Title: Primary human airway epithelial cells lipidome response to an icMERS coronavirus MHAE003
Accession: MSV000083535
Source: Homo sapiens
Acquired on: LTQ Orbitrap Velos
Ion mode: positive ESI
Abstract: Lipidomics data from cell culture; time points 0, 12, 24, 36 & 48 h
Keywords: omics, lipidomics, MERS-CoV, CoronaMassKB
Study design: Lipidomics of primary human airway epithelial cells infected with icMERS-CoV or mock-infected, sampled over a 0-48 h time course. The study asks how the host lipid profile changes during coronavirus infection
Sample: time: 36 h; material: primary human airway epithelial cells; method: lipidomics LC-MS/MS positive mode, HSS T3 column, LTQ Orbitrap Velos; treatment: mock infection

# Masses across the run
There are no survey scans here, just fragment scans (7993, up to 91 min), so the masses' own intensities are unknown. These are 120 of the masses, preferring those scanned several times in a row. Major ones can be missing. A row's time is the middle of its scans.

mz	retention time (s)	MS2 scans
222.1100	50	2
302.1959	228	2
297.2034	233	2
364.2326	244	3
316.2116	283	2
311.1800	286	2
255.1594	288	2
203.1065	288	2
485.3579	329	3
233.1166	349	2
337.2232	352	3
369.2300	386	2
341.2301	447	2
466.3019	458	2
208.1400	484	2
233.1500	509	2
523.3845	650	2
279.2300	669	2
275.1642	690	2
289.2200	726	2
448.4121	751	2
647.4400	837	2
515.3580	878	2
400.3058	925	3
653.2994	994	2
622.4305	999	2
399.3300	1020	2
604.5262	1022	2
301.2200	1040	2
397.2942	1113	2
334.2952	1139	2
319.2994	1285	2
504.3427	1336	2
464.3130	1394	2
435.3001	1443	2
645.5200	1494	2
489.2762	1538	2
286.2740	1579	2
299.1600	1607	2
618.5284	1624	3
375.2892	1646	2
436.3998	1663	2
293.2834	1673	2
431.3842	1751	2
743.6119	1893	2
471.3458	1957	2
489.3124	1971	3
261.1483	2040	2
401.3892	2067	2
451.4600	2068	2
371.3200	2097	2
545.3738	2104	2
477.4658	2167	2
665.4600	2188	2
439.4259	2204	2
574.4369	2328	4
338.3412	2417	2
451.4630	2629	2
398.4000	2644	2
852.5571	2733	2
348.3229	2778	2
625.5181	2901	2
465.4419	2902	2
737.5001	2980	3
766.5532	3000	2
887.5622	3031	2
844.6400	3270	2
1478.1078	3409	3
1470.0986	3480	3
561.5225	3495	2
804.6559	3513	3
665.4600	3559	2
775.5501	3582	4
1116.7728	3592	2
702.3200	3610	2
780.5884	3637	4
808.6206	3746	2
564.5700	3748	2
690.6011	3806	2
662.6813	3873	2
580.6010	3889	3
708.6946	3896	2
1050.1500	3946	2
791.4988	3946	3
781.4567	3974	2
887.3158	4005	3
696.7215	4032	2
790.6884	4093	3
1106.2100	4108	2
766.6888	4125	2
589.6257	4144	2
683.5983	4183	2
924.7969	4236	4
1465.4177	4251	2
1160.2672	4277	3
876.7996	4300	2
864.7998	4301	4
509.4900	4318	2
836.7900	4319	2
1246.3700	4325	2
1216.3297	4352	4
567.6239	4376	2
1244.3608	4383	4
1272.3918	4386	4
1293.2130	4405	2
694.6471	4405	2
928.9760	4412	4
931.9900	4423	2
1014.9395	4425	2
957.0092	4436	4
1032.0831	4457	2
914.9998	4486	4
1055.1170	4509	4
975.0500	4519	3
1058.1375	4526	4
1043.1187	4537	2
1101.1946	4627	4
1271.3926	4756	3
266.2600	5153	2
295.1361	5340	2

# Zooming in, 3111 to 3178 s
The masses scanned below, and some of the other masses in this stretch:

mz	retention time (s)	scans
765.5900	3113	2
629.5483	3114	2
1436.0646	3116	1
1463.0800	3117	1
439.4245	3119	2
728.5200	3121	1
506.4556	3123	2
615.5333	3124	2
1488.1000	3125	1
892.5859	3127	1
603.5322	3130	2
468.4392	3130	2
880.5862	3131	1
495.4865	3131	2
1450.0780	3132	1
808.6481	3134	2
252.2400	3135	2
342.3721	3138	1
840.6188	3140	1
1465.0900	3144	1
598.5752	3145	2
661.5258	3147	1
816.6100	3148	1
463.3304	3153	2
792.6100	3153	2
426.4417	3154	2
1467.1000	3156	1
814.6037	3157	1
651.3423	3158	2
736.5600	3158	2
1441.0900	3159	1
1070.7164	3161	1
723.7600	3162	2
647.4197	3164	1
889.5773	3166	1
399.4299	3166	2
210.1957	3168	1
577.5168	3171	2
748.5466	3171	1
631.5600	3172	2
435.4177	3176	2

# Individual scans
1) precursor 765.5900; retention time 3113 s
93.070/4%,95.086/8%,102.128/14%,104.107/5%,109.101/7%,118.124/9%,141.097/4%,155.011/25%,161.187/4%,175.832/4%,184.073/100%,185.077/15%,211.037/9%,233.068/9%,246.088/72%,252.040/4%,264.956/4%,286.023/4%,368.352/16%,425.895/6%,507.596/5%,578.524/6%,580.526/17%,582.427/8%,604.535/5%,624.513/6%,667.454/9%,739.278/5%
Ion formula probably C44H82N2O6P+.
Assigned peaks: m/z 93.070 C7H9+; m/z 95.086 C7H11+; m/z 102.128 C6H16N+; m/z 104.107 C5H14NO+; m/z 109.101 C8H13+; m/z 118.124 C6H16NO+; m/z 155.011 C3H8O5P+; m/z 184.073 C5H15NO4P+; m/z 233.068 C8H14N2O4P+; m/z 246.088 C10H17NO4P+; m/z 368.352 C23H46NO2+; m/z 578.524 C33H73NO4P+; m/z 582.427 C33H61NO5P+; m/z 624.513 C37H71NO4P+

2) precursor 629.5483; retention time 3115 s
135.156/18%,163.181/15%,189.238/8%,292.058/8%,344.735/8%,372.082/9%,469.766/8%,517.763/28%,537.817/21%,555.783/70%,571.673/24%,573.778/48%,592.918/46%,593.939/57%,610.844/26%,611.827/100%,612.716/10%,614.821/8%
Ion formula C41H73O4+; adduct and structure open. This scan alone may not settle the call.

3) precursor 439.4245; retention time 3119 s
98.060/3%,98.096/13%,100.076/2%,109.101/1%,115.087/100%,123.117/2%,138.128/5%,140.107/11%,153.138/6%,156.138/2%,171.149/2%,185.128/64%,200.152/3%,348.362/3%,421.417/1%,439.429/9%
Candidate ion formulas, none certain: C27H55N2O2+ 0.85. Top candidate: [M+H]+ of C27H54N2O2. Under C27H55N2O2+: peaks explained: 185.128 C9H17N2O2+, 153.138 C9H17N2+, 140.107 C8H14NO+, 138.128 C9H16N+, 115.087 C5H11N2O+, 98.096 C6H12N+.

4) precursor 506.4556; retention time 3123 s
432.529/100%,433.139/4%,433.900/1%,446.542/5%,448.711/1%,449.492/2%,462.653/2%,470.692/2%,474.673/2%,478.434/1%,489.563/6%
Ion formula C32H60NO3+; adduct and structure open. This scan alone may not settle the call. Some main peaks are unassigned, so the spectrum may be mixed.

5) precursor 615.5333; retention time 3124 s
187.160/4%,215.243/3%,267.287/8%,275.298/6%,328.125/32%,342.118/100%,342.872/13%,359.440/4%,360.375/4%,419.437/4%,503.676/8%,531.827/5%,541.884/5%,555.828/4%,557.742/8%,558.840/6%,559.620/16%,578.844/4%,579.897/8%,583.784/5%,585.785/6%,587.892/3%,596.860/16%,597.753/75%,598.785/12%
Ion formula probably C40H71O4+. This scan alone may not settle the call.

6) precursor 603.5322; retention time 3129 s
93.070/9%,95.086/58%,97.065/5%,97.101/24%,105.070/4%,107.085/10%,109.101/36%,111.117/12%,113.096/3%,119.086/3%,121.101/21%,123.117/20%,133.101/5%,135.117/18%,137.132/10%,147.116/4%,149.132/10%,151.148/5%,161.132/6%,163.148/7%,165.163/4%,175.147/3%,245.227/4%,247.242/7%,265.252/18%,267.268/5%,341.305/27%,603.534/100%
Likely formula C39H72O5 ([M+H-H2O]+, ion C39H71O4+). Class: Glycerolipids.
Assigned peaks: m/z 93.070 C7H9+; m/z 95.086 C7H11+; m/z 97.065 C6H9O+; m/z 97.101 C7H13+; m/z 105.070 C8H9+; m/z 107.085 C8H11+; m/z 109.101 C8H13+; m/z 111.117 C8H15+; m/z 113.096 C7H13O+; m/z 119.086 C9H11+; m/z 121.101 C9H13+; m/z 123.117 C9H15+; m/z 133.101 C10H13+; m/z 135.117 C10H15+; m/z 137.132 C10H17+; m/z 147.116 C11H15+; m/z 149.132 C11H17+; m/z 151.148 C11H19+; m/z 161.132 C12H17+; m/z 163.148 C12H19+; m/z 165.163 C12H21+; m/z 175.147 C13H19+; m/z 245.227 C18H29+; m/z 247.242 C18H31+; m/z 265.252 C18H33O+; m/z 267.268 C18H35O+; m/z 341.305 C21H41O3+; m/z 603.534 C39H71O4+ precursor

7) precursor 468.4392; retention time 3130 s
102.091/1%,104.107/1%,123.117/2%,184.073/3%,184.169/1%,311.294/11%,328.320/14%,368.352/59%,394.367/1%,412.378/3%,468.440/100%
Likely CCCCCCCCCCCCCCCCCC(=O)OCCN1C(C)(C)CC(O)CC1(C)C or a close isomer (C29H57NO3, [M+H]+). Class: Fatty Acyls.
Assigned peaks: m/z 311.294 C20H39O2+; m/z 328.320 C20H42NO2+; m/z 368.352 C23H46NO2+; m/z 412.378 C25H50NO3+ (C4H8 lost); m/z 468.440 C29H58NO3+ precursor

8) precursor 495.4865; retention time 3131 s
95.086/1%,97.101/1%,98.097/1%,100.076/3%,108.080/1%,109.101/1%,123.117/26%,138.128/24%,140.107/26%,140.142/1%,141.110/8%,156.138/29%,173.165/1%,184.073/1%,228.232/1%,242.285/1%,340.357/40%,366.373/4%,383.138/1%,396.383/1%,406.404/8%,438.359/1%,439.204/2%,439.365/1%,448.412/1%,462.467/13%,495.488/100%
Likely formula C31H62N2O2 ([M+H]+, ion C31H63N2O2+).
Assigned peaks: m/z 100.076 C5H10NO+; m/z 123.117 C9H15+; m/z 138.128 C9H16N+; m/z 140.107 C8H14NO+; m/z 156.138 C9H18NO+; m/z 340.357 C22H46NO+; m/z 366.373 C24H48NO+; m/z 406.404 C27H52NO+ (C4H11NO lost); m/z 495.488 C31H63N2O2+ precursor
Candidates for C31H62N2O2 [M+H]+, with the chance of each: 22% CCCCCCCCCCCCCCCCCCCCCC(=O)NC1CC(C)(C)N(O)C(C)(C)C1 (in silico); 78% other

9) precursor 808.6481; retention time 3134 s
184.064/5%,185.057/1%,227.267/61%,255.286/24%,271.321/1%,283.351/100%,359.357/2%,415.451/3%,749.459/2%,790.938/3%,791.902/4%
Ion formula C44H90NO11+; adduct and structure open. This scan alone may not settle the call. Some main peaks are unassigned, so the spectrum may be mixed.

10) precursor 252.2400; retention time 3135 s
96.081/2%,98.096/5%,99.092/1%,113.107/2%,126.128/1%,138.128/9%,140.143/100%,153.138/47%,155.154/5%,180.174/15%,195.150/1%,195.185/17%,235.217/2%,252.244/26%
Likely formula C15H29N3 ([M+H]+, ion C15H30N3+).
Assigned peaks: m/z 98.096 C6H12N+; m/z 138.128 C9H16N+; m/z 140.143 C9H18N+; m/z 153.138 C9H17N2+ (C6H13N lost); m/z 155.154 C9H19N2+ (C6H11N lost); m/z 180.174 C12H22N+ (C3H8N2 lost); m/z 195.185 C12H23N2+ (C3H7N lost); m/z 252.244 C15H30N3+ precursor

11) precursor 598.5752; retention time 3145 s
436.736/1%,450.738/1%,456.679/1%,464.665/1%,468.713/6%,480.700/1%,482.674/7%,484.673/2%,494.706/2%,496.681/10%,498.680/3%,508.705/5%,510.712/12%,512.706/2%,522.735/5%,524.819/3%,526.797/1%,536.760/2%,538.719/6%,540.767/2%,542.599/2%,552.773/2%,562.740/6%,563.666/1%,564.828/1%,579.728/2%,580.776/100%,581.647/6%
Ion formula C37H76NO4+; adduct and structure open. This scan alone may not settle the call. Some main peaks are unassigned, so the spectrum may be mixed.

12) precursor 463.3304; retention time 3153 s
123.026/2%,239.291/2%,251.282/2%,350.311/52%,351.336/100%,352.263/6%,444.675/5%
Ion formula C30H43N2O2+; adduct and structure open. This scan alone may not settle the call.

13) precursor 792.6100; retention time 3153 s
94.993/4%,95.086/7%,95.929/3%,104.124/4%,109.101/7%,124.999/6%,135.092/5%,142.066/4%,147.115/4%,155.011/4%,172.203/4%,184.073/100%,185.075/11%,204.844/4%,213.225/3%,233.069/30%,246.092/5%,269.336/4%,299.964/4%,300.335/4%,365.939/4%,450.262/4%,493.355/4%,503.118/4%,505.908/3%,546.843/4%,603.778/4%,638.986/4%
Fragments with one fitting formula: 109.101 C8H13+, 95.086 C7H11+.

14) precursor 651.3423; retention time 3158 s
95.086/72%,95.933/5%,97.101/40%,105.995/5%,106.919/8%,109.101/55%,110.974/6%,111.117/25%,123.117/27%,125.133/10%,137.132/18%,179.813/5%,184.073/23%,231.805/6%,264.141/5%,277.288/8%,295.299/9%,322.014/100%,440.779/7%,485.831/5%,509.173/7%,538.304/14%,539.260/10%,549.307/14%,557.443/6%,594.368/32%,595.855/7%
Fragments with one fitting formula: 125.133 C9H17+, 123.117 C9H15+, 111.117 C8H15+, 109.101 C8H13+, 97.101 C7H13+, 95.086 C7H11+.

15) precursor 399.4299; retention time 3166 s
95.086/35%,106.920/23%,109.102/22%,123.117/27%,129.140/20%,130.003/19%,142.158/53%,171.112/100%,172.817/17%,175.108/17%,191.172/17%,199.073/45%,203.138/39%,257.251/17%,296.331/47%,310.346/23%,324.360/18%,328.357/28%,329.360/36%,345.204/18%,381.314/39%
Fragments with one fitting formula: 142.158 C9H20N+, 123.117 C9H15+, 109.102 C8H13+, 95.086 C7H11+.

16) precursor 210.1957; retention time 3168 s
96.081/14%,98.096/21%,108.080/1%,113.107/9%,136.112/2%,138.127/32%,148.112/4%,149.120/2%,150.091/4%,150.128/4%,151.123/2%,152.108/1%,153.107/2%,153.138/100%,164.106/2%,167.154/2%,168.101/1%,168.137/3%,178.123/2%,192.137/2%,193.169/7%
Likely formula C12H23N3 ([M+H]+, ion C12H24N3+).
Assigned peaks: m/z 96.081 C6H10N+; m/z 98.096 C6H12N+; m/z 113.107 C6H13N2+ (C6H11N lost); m/z 138.127 C9H16N+ (C3H8N2 lost); m/z 153.138 C9H17N2+ (C3H7N lost); m/z 193.169 C12H21N2+ (NH3 lost)

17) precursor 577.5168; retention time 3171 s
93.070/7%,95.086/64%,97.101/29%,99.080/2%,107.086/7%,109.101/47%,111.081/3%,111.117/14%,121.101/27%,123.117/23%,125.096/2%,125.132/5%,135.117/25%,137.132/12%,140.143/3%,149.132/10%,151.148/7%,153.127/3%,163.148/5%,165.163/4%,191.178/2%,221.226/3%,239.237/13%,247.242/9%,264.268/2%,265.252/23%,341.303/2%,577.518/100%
Ion formula C37H69O4+; adduct and structure open. Class: Glycerolipids.
Assigned peaks: m/z 93.070 C7H9+; m/z 95.086 C7H11+; m/z 97.101 C7H13+; m/z 107.086 C8H11+; m/z 109.101 C8H13+; m/z 111.081 C7H11O+; m/z 111.117 C8H15+; m/z 121.101 C9H13+; m/z 123.117 C9H15+; m/z 125.132 C9H17+; m/z 135.117 C10H15+; m/z 137.132 C10H17+; m/z 149.132 C11H17+; m/z 151.148 C11H19+; m/z 153.127 C10H17O+; m/z 163.148 C12H19+; m/z 165.163 C12H21+; m/z 221.226 C16H29+; m/z 239.237 C16H31O+; m/z 247.242 C18H31+; m/z 265.252 C18H33O+; m/z 577.518 C37H69O4+ precursor

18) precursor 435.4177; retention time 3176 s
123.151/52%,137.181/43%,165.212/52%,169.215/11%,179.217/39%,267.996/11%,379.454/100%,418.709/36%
Ion formula C29H55O2+; adduct and structure open. This scan alone may not settle the call. Some main peaks are unassigned, so the spectrum may be mixed.

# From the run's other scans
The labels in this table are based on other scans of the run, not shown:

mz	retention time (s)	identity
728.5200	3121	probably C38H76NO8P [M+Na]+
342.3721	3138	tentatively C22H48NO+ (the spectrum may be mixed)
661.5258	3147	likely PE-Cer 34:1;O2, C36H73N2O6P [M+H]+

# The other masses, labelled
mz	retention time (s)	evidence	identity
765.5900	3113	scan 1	tentatively C44H82N2O6P+
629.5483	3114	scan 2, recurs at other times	probably C41H73O4+ (perhaps background, or a peak's tail)
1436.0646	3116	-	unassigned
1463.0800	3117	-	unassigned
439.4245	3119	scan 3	unassigned
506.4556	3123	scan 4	probably C32H60NO3+ (the spectrum may be mixed)
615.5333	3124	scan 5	tentatively C40H71O4+
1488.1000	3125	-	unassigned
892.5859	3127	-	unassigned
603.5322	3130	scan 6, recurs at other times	probably C39H72O5 [M+H-H2O]+ (perhaps background, or a peak's tail)
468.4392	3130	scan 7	likely CCCCCCCCCCCCCCCCCC(=O)OCCN1C(C)(C)CC(O)CC1(C)C or an isomer, C29H57NO3 [M+H]+, usually a lab contaminant
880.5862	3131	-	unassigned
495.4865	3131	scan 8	probably C31H62N2O2 [M+H]+
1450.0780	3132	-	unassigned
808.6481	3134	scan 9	probably C44H90NO11+ (the spectrum may be mixed)
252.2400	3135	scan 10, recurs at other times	probably C15H29N3 [M+H]+ (perhaps background, or a peak's tail)
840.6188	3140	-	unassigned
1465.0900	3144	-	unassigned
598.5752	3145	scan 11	probably C37H76NO4+ (the spectrum may be mixed)
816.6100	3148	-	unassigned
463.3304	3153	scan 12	probably C30H43N2O2+
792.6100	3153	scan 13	unassigned
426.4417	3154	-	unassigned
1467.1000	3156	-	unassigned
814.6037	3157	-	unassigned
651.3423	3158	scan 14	unassigned
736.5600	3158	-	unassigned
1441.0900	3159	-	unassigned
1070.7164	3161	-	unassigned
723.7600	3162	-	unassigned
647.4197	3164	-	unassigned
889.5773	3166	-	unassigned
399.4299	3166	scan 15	unassigned
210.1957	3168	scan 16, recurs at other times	probably C12H23N3 [M+H]+ (perhaps background, or a peak's tail)
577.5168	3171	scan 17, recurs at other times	C37H69O4+ (perhaps background, or a peak's tail)
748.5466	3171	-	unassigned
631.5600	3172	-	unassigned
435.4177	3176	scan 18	probably C29H55O2+ (the spectrum may be mixed)